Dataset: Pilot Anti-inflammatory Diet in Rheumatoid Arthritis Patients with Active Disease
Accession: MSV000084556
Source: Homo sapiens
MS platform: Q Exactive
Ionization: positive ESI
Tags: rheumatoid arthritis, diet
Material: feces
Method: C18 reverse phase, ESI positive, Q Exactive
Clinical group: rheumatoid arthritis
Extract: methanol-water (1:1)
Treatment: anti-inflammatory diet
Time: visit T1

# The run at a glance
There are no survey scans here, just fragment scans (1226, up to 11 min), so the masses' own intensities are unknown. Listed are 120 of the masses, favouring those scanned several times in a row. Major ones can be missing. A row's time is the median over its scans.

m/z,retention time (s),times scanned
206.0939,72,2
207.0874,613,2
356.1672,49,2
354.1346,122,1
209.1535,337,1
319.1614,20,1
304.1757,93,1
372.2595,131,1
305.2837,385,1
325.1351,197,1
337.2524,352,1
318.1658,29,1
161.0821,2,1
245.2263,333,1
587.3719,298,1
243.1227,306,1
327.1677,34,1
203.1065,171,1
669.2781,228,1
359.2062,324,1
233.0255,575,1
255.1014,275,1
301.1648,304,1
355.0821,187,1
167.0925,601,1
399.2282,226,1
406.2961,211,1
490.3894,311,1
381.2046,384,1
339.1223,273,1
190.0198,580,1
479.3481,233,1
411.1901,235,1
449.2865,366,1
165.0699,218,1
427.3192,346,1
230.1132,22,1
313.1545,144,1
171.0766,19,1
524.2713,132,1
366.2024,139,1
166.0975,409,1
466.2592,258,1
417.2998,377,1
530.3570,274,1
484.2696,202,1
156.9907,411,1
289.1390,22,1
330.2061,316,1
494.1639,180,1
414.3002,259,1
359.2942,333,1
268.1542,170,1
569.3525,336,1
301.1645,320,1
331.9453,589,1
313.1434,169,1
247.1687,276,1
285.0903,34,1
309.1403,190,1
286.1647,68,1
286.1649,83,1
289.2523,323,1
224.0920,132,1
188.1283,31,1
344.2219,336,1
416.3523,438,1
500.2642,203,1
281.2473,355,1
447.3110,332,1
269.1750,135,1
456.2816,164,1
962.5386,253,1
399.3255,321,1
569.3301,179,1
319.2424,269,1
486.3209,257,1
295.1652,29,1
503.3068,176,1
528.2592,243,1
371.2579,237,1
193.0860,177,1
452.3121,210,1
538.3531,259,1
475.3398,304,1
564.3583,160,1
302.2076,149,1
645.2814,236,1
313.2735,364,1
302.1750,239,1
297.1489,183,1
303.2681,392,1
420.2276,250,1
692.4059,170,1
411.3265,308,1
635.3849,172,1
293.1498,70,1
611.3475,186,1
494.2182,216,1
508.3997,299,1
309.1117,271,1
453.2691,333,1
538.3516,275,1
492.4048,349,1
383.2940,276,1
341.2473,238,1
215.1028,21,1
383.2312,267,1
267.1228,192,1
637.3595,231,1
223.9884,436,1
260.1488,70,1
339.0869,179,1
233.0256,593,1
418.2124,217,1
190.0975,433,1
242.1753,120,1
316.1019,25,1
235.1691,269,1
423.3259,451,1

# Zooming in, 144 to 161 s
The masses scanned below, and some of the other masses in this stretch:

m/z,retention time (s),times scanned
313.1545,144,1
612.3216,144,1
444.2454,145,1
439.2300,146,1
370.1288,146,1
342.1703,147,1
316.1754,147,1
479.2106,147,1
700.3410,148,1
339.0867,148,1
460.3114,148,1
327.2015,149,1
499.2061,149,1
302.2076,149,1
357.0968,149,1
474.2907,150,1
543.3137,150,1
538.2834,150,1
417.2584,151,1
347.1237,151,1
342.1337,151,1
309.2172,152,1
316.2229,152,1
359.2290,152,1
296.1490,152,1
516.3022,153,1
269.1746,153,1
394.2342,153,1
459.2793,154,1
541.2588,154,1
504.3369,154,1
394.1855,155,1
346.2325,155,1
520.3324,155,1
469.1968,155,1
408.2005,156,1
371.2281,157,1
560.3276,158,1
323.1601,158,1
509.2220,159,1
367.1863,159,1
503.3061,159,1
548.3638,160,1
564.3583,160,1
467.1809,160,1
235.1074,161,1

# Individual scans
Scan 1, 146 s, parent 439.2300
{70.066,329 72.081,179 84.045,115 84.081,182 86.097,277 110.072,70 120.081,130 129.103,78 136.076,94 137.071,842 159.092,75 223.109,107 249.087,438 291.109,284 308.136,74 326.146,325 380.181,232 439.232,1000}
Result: Small ions: 159.092 C10H11N2+, 137.071 C7H9N2O+, 136.076 C8H10NO+, 129.103 C6H13N2O+, 120.081 C8H10N+, 110.072 C5H8N3+, 86.097 C5H12N+, 84.081 C5H10N+, 84.045 C4H6NO+, 72.081 C4H10N+. Formula: undetermined. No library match.

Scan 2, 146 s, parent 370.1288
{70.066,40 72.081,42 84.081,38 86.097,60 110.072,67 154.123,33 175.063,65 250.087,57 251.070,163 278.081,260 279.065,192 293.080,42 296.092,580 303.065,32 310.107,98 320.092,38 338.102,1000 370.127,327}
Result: C20H20NO6+ fits the precursor's mass; [M+H]+ of C20H19NO6. Structure not assigned.
Annotated peaks:
m/z 72.081 C4H10N+
m/z 86.097 C5H12N+
m/z 250.087 C16H12NO2+
m/z 251.070 C16H11O3+
m/z 278.081 C17H12NO3+ loss of C3H8O3
m/z 279.065 C17H11O4+ loss of C3H9NO2
m/z 293.080 C18H13O4+ loss of C2H7NO2
m/z 296.092 C17H14NO4+ loss of C3H6O2
m/z 310.107 C18H16NO4+ loss of C2H4O2
m/z 338.102 C19H16NO5+ loss of CH4O
m/z 370.127 C20H20NO6+ precursor

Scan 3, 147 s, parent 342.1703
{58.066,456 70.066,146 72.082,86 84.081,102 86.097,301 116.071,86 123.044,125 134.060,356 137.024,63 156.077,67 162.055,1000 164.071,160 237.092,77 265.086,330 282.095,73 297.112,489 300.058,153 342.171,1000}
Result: Composition C20H24NO4+; not identified further. Estimated probability 0.91.
Annotated peaks:
m/z 58.066 C3H8N+
m/z 70.066 C4H8N+
m/z 72.082 C4H10N+
m/z 84.081 C5H10N+
m/z 86.097 C5H12N+
m/z 116.071 C5H10NO2+
m/z 123.044 C7H7O2+
m/z 134.060 C8H8NO+
m/z 137.024 C7H5O3+
m/z 162.055 C9H8NO2+
m/z 164.071 C9H10NO2+
m/z 237.092 C16H13O2+
m/z 265.086 C17H13O3+
m/z 297.112 C18H17O4+ loss of C2H7N
m/z 342.171 C20H24NO4+ precursor

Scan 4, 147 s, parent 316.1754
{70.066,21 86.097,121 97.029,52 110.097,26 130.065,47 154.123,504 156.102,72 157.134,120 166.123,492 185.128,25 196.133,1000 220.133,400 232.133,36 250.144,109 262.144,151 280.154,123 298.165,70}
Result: Composition C15H26NO6+; not identified further. Estimated probability 0.95.
Annotated peaks:
m/z 86.097 C5H12N+
m/z 97.029 C5H5O2+
m/z 130.065 C9H8N+
m/z 154.123 C9H16NO+
m/z 156.102 C8H14NO2+
m/z 166.123 C10H16NO+
m/z 196.133 C11H18NO2+
m/z 220.133 C13H18NO2+
m/z 250.144 C14H20NO3+
m/z 262.144 C15H20NO3+ loss of 3 H2O
m/z 280.154 C15H22NO4+ loss of 2 H2O
m/z 298.165 C15H24NO5+ loss of H2O

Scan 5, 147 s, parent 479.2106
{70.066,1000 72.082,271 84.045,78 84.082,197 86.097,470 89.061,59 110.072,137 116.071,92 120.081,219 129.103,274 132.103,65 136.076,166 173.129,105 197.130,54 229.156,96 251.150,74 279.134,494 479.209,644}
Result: Small ions: 173.129 C8H17N2O2+, 136.076 C8H10NO+, 132.103 C6H14NO2+, 129.103 C6H13N2O+, 120.081 C8H10N+, 116.071 C5H10NO2+, 86.097 C5H12N+. Formula: undetermined. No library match.

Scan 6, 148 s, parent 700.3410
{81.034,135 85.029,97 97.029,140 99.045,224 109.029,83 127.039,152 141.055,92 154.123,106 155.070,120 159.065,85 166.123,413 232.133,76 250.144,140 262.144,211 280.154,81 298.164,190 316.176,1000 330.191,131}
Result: Small ions: 166.123 C10H16NO+, 159.065 C7H11O4+, 155.070 C8H11O3+, 154.123 C9H16NO+, 141.055 C7H9O3+, 127.039 C6H7O3+, 109.029 C6H5O2+, 99.045 C5H7O2+, 97.029 C5H5O2+, 85.029 C4H5O2+, 81.034 C5H5O+. Formula: undetermined. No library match.

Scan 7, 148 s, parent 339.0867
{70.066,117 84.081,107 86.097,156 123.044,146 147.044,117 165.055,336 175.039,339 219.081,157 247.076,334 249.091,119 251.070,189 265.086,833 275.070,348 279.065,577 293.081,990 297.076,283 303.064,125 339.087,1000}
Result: Losses from the precursor: CH2O2 to 293.081, C2H4O2 to 279.065, CH2O2 + H2O to 275.070, C2H2O3 to 265.086. Small ions: 123.044 C7H7O2+, 86.097 C5H12N+, 84.081 C5H10N+, 70.066 C4H8N+. Tentative formulas, best first: C11H19N2O8S+, score 0.21. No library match.

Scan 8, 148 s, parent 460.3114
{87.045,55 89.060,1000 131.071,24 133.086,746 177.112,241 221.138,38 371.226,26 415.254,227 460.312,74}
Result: Tentatively PEG-10EO, CCOCCOCCOCCOCCOCCOCCOCCOCCOCCO (C20H42O10, [M+NH4]+). Estimated probability 0.55. Class: Organooxygen compounds.
Ranked candidates for C20H42O10 [M+NH4]+:
0.55 PEG-10EO, CCOCCOCCOCCOCCOCCOCCOCCOCCOCCO
0.45 something else
Annotated peaks:
m/z 87.045 C4H7O2+
m/z 89.060 C4H9O2+
m/z 133.086 C6H13O3+
m/z 177.112 C8H17O4+
m/z 415.254 C18H39O10+ loss of C2H7N
m/z 460.312 C20H46NO10+ precursor

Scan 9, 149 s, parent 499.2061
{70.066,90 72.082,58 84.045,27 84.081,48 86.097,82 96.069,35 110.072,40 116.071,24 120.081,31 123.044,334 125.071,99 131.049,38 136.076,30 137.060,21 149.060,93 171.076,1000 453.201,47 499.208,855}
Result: Tentative composition C24H32N2NaO8+. This ion alone may not settle the call. Estimated probability 0.56.
Annotated peaks:
m/z 70.066 C4H8N+
m/z 72.082 C4H10N+
m/z 84.081 C5H10N+
m/z 86.097 C5H12N+
m/z 123.044 C7H7O2+
m/z 125.071 C6H9N2O+
m/z 149.060 C9H9O2+
m/z 171.076 C7H11N2O3+
m/z 453.201 C23H30N2NaO6+ loss of CH2O2
m/z 499.208 C24H32N2NaO8+ precursor

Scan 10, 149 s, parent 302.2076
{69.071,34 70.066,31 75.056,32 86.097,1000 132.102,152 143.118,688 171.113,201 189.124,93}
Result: Likely formula C14H27N3O4 ([M+H]+, ion C14H28N3O4+). Estimated probability 0.99.
Ranked candidates for C14H27N3O4 [M+H]+:
0.17 Gly-Ile-Ile, CCC(C)C(NC(=O)C(NC(=O)CN)C(C)CC)C(=O)O
0.05 Gly-Leu-Ile, CCC(C)C(NC(=O)C(CC(C)C)NC(=O)CN)C(=O)O
0.04 Gly-Ile-Leu, CCC(C)C(NC(=O)CN)C(=O)NC(CC(C)C)C(=O)O
0.74 something else
Annotated peaks:
m/z 86.097 C5H12N+
m/z 132.102 C6H14NO2+
m/z 143.118 C7H15N2O+
m/z 171.113 C8H15N2O2+
m/z 189.124 C8H17N2O3+

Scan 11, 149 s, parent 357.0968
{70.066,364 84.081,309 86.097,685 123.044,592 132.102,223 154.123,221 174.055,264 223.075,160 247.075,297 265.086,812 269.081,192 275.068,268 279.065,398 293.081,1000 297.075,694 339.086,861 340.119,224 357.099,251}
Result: Losses from the precursor: H2O to 339.086, C2H4O2 to 297.075, CH2O2 + H2O to 293.081. Small ions: 154.123 C9H16NO+, 132.102 C6H14NO2+, 123.044 C7H7O2+, 86.097 C5H12N+, 84.081 C5H10N+, 70.066 C4H8N+. Formula: undetermined. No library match.

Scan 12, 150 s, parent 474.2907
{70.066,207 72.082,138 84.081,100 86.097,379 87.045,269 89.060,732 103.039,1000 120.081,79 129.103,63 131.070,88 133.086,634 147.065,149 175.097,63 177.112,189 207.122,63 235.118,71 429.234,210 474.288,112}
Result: Composition C20H44NO11+; not identified further. Estimated probability 0.96.
Annotated peaks:
m/z 87.045 C4H7O2+
m/z 89.060 C4H9O2+
m/z 103.039 C4H7O3+
m/z 131.070 C6H11O3+
m/z 133.086 C6H13O3+
m/z 147.065 C6H11O4+
m/z 175.097 C8H15O4+
m/z 177.112 C8H17O4+
m/z 207.122 C9H19O5+
m/z 235.118 C10H19O6+
m/z 429.234 C18H37O11+ loss of C2H7N
m/z 474.288 C20H44NO11+ precursor

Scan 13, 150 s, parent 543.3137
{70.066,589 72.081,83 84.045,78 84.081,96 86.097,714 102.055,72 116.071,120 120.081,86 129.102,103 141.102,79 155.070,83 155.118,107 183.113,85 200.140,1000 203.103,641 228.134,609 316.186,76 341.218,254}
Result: Likely formula C24H42N6O8 ([M+H]+, ion C24H43N6O8+). Estimated probability 0.98. Class: Polypeptides.
Annotated peaks:
m/z 70.066 C4H8N+
m/z 72.081 C4H10N+
m/z 84.045 C4H6NO+
m/z 84.081 C5H10N+
m/z 86.097 C5H12N+
m/z 102.055 C4H8NO2+
m/z 116.071 C5H10NO2+
m/z 120.081 C8H10N+
m/z 129.102 C6H13N2O+
m/z 141.102 C7H13N2O+
m/z 155.070 C8H11O3+
m/z 155.118 C8H15N2O+
m/z 183.113 C9H15N2O2+
m/z 200.140 C9H18N3O2+
m/z 203.103 C8H15N2O4+
m/z 228.134 C10H18N3O3+

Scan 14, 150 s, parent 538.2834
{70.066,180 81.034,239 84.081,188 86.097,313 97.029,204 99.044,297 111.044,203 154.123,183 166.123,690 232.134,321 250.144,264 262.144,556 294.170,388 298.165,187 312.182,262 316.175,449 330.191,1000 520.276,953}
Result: Tentative composition C24H44NO12+. Estimated probability 0.69.
Annotated peaks:
m/z 70.066 C4H8N+
m/z 81.034 C5H5O+
m/z 84.081 C5H10N+
m/z 86.097 C5H12N+
m/z 97.029 C5H5O2+
m/z 99.044 C5H7O2+
m/z 111.044 C6H7O2+
m/z 154.123 C9H16NO+
m/z 166.123 C10H16NO+
m/z 232.134 C14H18NO2+
m/z 250.144 C14H20NO3+
m/z 262.144 C15H20NO3+
m/z 294.170 C16H24NO4+
m/z 298.165 C15H24NO5+
m/z 312.182 C16H26NO5+
m/z 316.175 C15H26NO6+
m/z 330.191 C16H28NO6+
m/z 520.276 C24H42NO11+ loss of H2O

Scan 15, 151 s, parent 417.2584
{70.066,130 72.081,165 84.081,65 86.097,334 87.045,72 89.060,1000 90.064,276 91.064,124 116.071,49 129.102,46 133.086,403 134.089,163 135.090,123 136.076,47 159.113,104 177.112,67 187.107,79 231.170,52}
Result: Small ions: 159.113 C7H15N2O2+, 133.086 C6H13O3+, 89.060 C4H9O2+, 87.045 C4H7O2+, 86.097 C5H12N+, 84.081 C5H10N+, 72.081 C4H10N+. Tentative formulas, best first: C20H37N2O7+, score 0.11. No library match.

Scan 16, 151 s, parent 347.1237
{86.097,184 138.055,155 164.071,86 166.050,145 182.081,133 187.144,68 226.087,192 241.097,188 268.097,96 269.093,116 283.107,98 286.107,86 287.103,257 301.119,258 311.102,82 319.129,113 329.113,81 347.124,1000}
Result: Likely formula C17H18N2O6 ([M+H]+, ion C17H19N2O6+). Estimated probability 0.79.
Annotated peaks:
m/z 86.097 C5H12N+
m/z 138.055 C7H8NO2+
m/z 164.071 C9H10NO2+
m/z 166.050 C8H8NO3+
m/z 182.081 C9H12NO3+
m/z 226.087 C14H12NO2+
m/z 241.097 C14H13N2O2+
m/z 268.097 C16H14NO3+ loss of CH5NO3
m/z 269.093 C15H13N2O3+ loss of C2H6O3
m/z 283.107 C16H15N2O3+ loss of CH2O2 + H2O
m/z 286.107 C16H16NO4+ loss of CH3NO2
m/z 287.103 C15H15N2O4+ loss of C2H4O2
m/z 301.119 C16H17N2O4+ loss of CH2O2
m/z 311.102 C17H15N2O4+ loss of 2 H2O
m/z 319.129 C16H19N2O5+ loss of CO
m/z 329.113 C17H17N2O5+ loss of H2O
m/z 347.124 C17H19N2O6+ precursor

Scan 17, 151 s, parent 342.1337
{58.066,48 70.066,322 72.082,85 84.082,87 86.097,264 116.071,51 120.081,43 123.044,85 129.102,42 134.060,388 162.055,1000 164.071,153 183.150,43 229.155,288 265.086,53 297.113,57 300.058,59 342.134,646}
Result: Likely formula C19H19NO5 ([M+H]+, ion C19H20NO5+). Estimated probability 0.76.
Annotated peaks:
m/z 58.066 C3H8N+
m/z 70.066 C4H8N+
m/z 72.082 C4H10N+
m/z 84.082 C5H10N+
m/z 86.097 C5H12N+
m/z 116.071 C5H10NO2+
m/z 120.081 C8H10N+
m/z 123.044 C7H7O2+
m/z 134.060 C8H8NO+
m/z 162.055 C9H8NO2+
m/z 164.071 C9H10NO2+
m/z 265.086 C17H13O3+ loss of C2H7NO2
m/z 297.113 C18H17O4+ loss of CH3NO
m/z 342.134 C19H20NO5+ precursor

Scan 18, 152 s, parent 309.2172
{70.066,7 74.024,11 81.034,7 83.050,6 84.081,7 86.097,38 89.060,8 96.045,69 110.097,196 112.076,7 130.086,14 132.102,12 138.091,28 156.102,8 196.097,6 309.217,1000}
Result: Composition C17H29N2O3+; not identified further. Estimated probability 0.92.
Annotated peaks:
m/z 74.024 C2H4NO2+
m/z 86.097 C5H12N+
m/z 96.045 C5H6NO+
m/z 110.097 C7H12N+
m/z 130.086 C6H12NO2+
m/z 132.102 C6H14NO2+
m/z 138.091 C8H12NO+
m/z 309.217 C17H29N2O3+ precursor

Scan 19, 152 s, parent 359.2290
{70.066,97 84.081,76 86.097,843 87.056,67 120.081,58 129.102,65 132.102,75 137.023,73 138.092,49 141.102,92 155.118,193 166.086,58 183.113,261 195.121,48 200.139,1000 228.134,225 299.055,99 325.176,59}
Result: Tentatively Asn-Ile-Leu, CCC(C)C(NC(=O)C(N)CC(N)=O)C(=O)NC(CC(C)C)C(=O)O or a related isomer (C16H30N4O5, [M+H]+). Estimated probability 0.51. Class: Polypeptides.
Annotated peaks:
m/z 70.066 C4H8N+
m/z 84.081 C5H10N+
m/z 86.097 C5H12N+
m/z 87.056 C3H7N2O+
m/z 120.081 C8H10N+
m/z 129.102 C6H13N2O+
m/z 132.102 C6H14NO2+
m/z 137.023 C7H5O3+
m/z 138.092 C8H12NO+
m/z 141.102 C7H13N2O+
m/z 155.118 C8H15N2O+
m/z 166.086 C9H12NO2+
m/z 183.113 C9H15N2O2+
m/z 200.139 C9H18N3O2+
m/z 228.134 C10H18N3O3+

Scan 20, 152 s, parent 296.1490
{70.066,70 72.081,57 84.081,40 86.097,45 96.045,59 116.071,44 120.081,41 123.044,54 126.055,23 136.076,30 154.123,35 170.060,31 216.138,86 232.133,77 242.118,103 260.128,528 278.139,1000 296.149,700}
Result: Likely formula C15H21NO5 ([M+H]+, ion C15H22NO5+). Estimated probability 0.92.
Annotated peaks:
m/z 70.066 C4H8N+
m/z 72.081 C4H10N+
m/z 86.097 C5H12N+
m/z 96.045 C5H6NO+
m/z 116.071 C5H10NO2+
m/z 120.081 C8H10N+
m/z 123.044 C7H7O2+
m/z 216.138 C14H18NO+ loss of CH4O4
m/z 232.133 C14H18NO2+ loss of CH2O2 + H2O
m/z 242.118 C15H16NO2+ loss of 3 H2O
m/z 260.128 C15H18NO3+ loss of 2 H2O
m/z 278.139 C15H20NO4+ loss of H2O
m/z 296.149 C15H22NO5+ precursor

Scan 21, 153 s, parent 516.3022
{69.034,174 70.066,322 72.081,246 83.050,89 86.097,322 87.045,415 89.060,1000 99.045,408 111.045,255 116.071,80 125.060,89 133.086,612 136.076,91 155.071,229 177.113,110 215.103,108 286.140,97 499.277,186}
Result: Tentative composition C22H46NO12+. Estimated probability 0.69.
Annotated peaks:
m/z 69.034 C4H5O+
m/z 83.050 C5H7O+
m/z 87.045 C4H7O2+
m/z 89.060 C4H9O2+
m/z 99.045 C5H7O2+
m/z 111.045 C6H7O2+
m/z 125.060 C7H9O2+
m/z 133.086 C6H13O3+
m/z 155.071 C8H11O3+
m/z 177.113 C8H17O4+
m/z 499.277 C22H43O12+ loss of NH3

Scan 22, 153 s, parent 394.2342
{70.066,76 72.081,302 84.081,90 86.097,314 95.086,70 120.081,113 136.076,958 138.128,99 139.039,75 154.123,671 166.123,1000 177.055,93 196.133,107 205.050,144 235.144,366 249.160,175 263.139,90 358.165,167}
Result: Tentative composition C20H32N3O5+. Estimated probability 0.60.
Ranked candidates for C20H31N3O5 [M+H]+:
0.07 Val-Tyr-Ile, CCC(C)C(NC(=O)C(Cc1ccc(O)cc1)NC(=O)C(N)C(C)C)C(=O)O
0.06 Tyr-Leu-Val, CC(C)CC(NC(=O)C(N)Cc1ccc(O)cc1)C(=O)NC(C(=O)O)C(C)C
0.05 Tyr-Val-Leu, CC(C)CC(NC(=O)C(NC(=O)C(N)Cc1ccc(O)cc1)C(C)C)C(=O)O
0.03 Tyr-Ile-Val, CCC(C)C(NC(=O)C(N)Cc1ccc(O)cc1)C(=O)NC(C(=O)O)C(C)C
0.79 something else
Annotated peaks:
m/z 70.066 C4H8N+
m/z 72.081 C4H10N+
m/z 84.081 C5H10N+
m/z 86.097 C5H12N+
m/z 95.086 C7H11+
m/z 120.081 C8H10N+
m/z 136.076 C8H10NO+
m/z 138.128 C9H16N+
m/z 139.039 C7H7O3+
m/z 154.123 C9H16NO+
m/z 166.123 C10H16NO+
m/z 177.055 C10H9O3+
m/z 196.133 C11H18NO2+
m/z 205.050 C11H9O4+
m/z 235.144 C13H19N2O2+
m/z 249.160 C14H21N2O2+
m/z 263.139 C14H19N2O3+

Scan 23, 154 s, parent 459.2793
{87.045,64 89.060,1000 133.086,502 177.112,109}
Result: decaethylene glycol, OCCOCCOCCOCCOCCOCCOCCOCCOCCOCCO; C20H42O11, [M+H]+. No standard was run. Estimated probability 0.92. Class: Organooxygen compounds.
Ranked candidates for C20H42O11 [M+H]+:
0.92 decaethylene glycol, OCCOCCOCCOCCOCCOCCOCCOCCOCCOCCO
0.08 something else
Annotated peaks:
m/z 87.045 C4H7O2+
m/z 89.060 C4H9O2+ (*CCOCCO)
m/z 133.086 C6H13O3+ (*CCOCCOCCO)
m/z 177.112 C8H17O4+ (*CCOCCOCCOCCO)

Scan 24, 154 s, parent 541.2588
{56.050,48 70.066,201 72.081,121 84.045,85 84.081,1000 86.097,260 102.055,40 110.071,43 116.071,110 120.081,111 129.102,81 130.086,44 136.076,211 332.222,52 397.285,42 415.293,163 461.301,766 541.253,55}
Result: Small ions: 136.076 C8H10NO+, 129.102 C6H13N2O+, 120.081 C8H10N+, 116.071 C5H10NO2+, 86.097 C5H12N+, 84.081 C5H10N+, 84.045 C4H6NO+, 72.081 C4H10N+, 70.066 C4H8N+. Formula: undetermined. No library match.

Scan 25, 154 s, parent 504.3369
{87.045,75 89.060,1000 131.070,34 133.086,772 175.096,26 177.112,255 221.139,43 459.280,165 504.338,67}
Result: Tentatively CCOCCOCCOCCOCCOCCOCCOCCOCCOCCOCCO (C22H46O11, [M+NH4]+). Estimated probability 0.64. Class: Organooxygen compounds.
Ranked candidates for C22H46O11 [M+NH4]+:
0.64 CCOCCOCCOCCOCCOCCOCCOCCOCCOCCOCCO
0.03 OCCOCCOCCOCCOCCCCOCCOCCOCCOCCOCCO
0.33 something else
Annotated peaks:
m/z 87.045 C4H7O2+
m/z 89.060 C4H9O2+
m/z 133.086 C6H13O3+
m/z 177.112 C8H17O4+
m/z 221.139 C10H21O5+
m/z 459.280 C20H43O11+ loss of C2H7N
m/z 504.338 C22H50NO11+ precursor

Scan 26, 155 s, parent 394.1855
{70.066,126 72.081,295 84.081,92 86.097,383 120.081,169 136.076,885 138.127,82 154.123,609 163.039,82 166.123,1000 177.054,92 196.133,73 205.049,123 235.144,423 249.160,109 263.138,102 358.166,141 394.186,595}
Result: Tentative composition C20H28NO7+. Estimated probability 0.80.
Annotated peaks:
m/z 70.066 C4H8N+
m/z 72.081 C4H10N+
m/z 84.081 C5H10N+
m/z 86.097 C5H12N+
m/z 120.081 C8H10N+
m/z 136.076 C8H10NO+
m/z 138.127 C9H16N+
m/z 154.123 C9H16NO+
m/z 163.039 C9H7O3+
m/z 166.123 C10H16NO+
m/z 177.054 C10H9O3+
m/z 196.133 C11H18NO2+
m/z 205.049 C11H9O4+
m/z 358.166 C20H24NO5+ loss of 2 H2O
m/z 394.186 C20H28NO7+ precursor

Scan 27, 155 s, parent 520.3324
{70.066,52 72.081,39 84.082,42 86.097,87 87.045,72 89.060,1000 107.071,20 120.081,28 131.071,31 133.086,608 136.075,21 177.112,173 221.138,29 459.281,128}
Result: Composition C22H50NO12+; not identified further. Estimated probability 0.98. Class: Organooxygen compounds.
Annotated peaks:
m/z 87.045 C4H7O2+
m/z 89.060 C4H9O2+
m/z 133.086 C6H13O3+
m/z 177.112 C8H17O4+
m/z 459.281 C20H43O11+ loss of C2H7NO

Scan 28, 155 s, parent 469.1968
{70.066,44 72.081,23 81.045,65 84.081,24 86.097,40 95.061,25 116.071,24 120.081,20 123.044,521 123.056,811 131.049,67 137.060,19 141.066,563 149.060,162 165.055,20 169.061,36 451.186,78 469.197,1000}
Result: Formula C25H28N2O7 ([M+H]+), rings plus double bonds: 13. No structure assigned.
Annotated peaks:
m/z 70.066 C4H8N+
m/z 81.045 C4H5N2+
m/z 86.097 C5H12N+
m/z 123.044 C7H7O2+
m/z 123.056 C6H7N2O+
m/z 131.049 C9H7O+
m/z 141.066 C6H9N2O2+
m/z 149.060 C9H9O2+
m/z 169.061 C7H9N2O3+
m/z 451.186 C25H27N2O6+ loss of H2O
m/z 469.197 C25H29N2O7+ precursor

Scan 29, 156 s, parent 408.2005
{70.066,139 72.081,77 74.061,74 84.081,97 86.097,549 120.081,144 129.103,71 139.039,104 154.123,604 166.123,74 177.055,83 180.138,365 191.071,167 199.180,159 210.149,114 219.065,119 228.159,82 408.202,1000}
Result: Small ions: 166.123 C10H16NO+, 154.123 C9H16NO+, 139.039 C7H7O3+, 129.103 C6H13N2O+, 120.081 C8H10N+, 86.097 C5H12N+, 84.081 C5H10N+, 74.061 C3H8NO+, 72.081 C4H10N+. Tentative formulas, best first: C21H30NO7+, score 0.17. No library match.

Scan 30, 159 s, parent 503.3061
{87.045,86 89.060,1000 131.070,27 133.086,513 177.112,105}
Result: [M+H]+, C22H46O12, OCCOCCOCCOCCOCCOCCOCCOCCOCCOCCOCCO, undecaethylene glycol [level 2]. Compound class: Organooxygen compounds.
Annotated peaks:
m/z 87.045 C4H7O2+
m/z 89.060 C4H9O2+ (*CCOCCO)
m/z 131.070 C6H11O3+
m/z 133.086 C6H13O3+ (*CCOCCOCCO)
m/z 177.112 C8H17O4+ (*CCOCCOCCOCCO)

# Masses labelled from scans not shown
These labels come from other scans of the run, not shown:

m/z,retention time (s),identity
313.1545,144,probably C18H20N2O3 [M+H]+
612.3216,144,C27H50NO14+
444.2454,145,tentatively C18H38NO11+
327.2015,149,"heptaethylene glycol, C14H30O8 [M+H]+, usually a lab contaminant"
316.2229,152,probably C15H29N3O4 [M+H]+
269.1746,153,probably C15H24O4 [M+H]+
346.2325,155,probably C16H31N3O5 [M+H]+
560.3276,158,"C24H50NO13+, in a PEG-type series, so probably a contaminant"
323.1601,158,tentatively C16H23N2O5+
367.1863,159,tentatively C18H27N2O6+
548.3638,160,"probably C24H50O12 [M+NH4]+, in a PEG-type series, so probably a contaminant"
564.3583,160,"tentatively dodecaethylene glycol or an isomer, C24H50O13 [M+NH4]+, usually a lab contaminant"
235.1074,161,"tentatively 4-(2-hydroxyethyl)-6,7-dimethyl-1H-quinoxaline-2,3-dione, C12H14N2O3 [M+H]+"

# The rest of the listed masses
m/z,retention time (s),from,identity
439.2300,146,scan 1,not assigned
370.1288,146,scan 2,probably C20H19NO6 [M+H]+
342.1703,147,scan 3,C20H24NO4+
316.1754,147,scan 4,C15H26NO6+
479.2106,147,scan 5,not assigned
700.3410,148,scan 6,not assigned
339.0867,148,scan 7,not assigned
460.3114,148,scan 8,"tentatively PEG-10EO, C20H42O10 [M+NH4]+, usually a lab contaminant"
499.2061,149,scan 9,tentatively C24H32N2NaO8+
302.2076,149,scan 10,probably C14H27N3O4 [M+H]+
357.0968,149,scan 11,not assigned
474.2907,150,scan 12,C20H44NO11+
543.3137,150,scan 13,probably C24H42N6O8 [M+H]+
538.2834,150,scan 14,tentatively C24H44NO12+
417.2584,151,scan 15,not assigned
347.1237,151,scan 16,probably C17H18N2O6 [M+H]+
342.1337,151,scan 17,probably C19H19NO5 [M+H]+
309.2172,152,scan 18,C17H29N2O3+
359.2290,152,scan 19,"tentatively Asn-Ile-Leu or an isomer, C16H30N4O5 [M+H]+"
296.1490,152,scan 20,probably C15H21NO5 [M+H]+
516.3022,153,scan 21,"tentatively C22H46NO12+, in a PEG-type series, so probably a contaminant"
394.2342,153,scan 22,tentatively C20H32N3O5+
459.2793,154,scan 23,"decaethylene glycol, C20H42O11 [M+H]+, usually a lab contaminant"
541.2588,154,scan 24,not assigned
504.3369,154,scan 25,"tentatively CCOCCOCCOCCOCCOCCOCCOCCOCCOCCOCCO, C22H46O11 [M+NH4]+, usually a lab contaminant"
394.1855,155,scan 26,tentatively C20H28NO7+
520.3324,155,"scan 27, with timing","probably [M+NH4]+ of the molecule that gives 503.3061 (putatively undecaethylene glycol), usually a lab contaminant"
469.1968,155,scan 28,probably C25H28N2O7 [M+H]+
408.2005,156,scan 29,not assigned
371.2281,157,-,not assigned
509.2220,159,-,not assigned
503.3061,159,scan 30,"putatively undecaethylene glycol, C22H46O12 [M+H]+, usually a lab contaminant"
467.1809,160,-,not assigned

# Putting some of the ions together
- At 159 s, 2 masses probably come from one molecule, putatively undecaethylene glycol (C22H46O12), usually a lab contaminant: 503.3061 [M+H]+ and 520.3324 [M+NH4]+.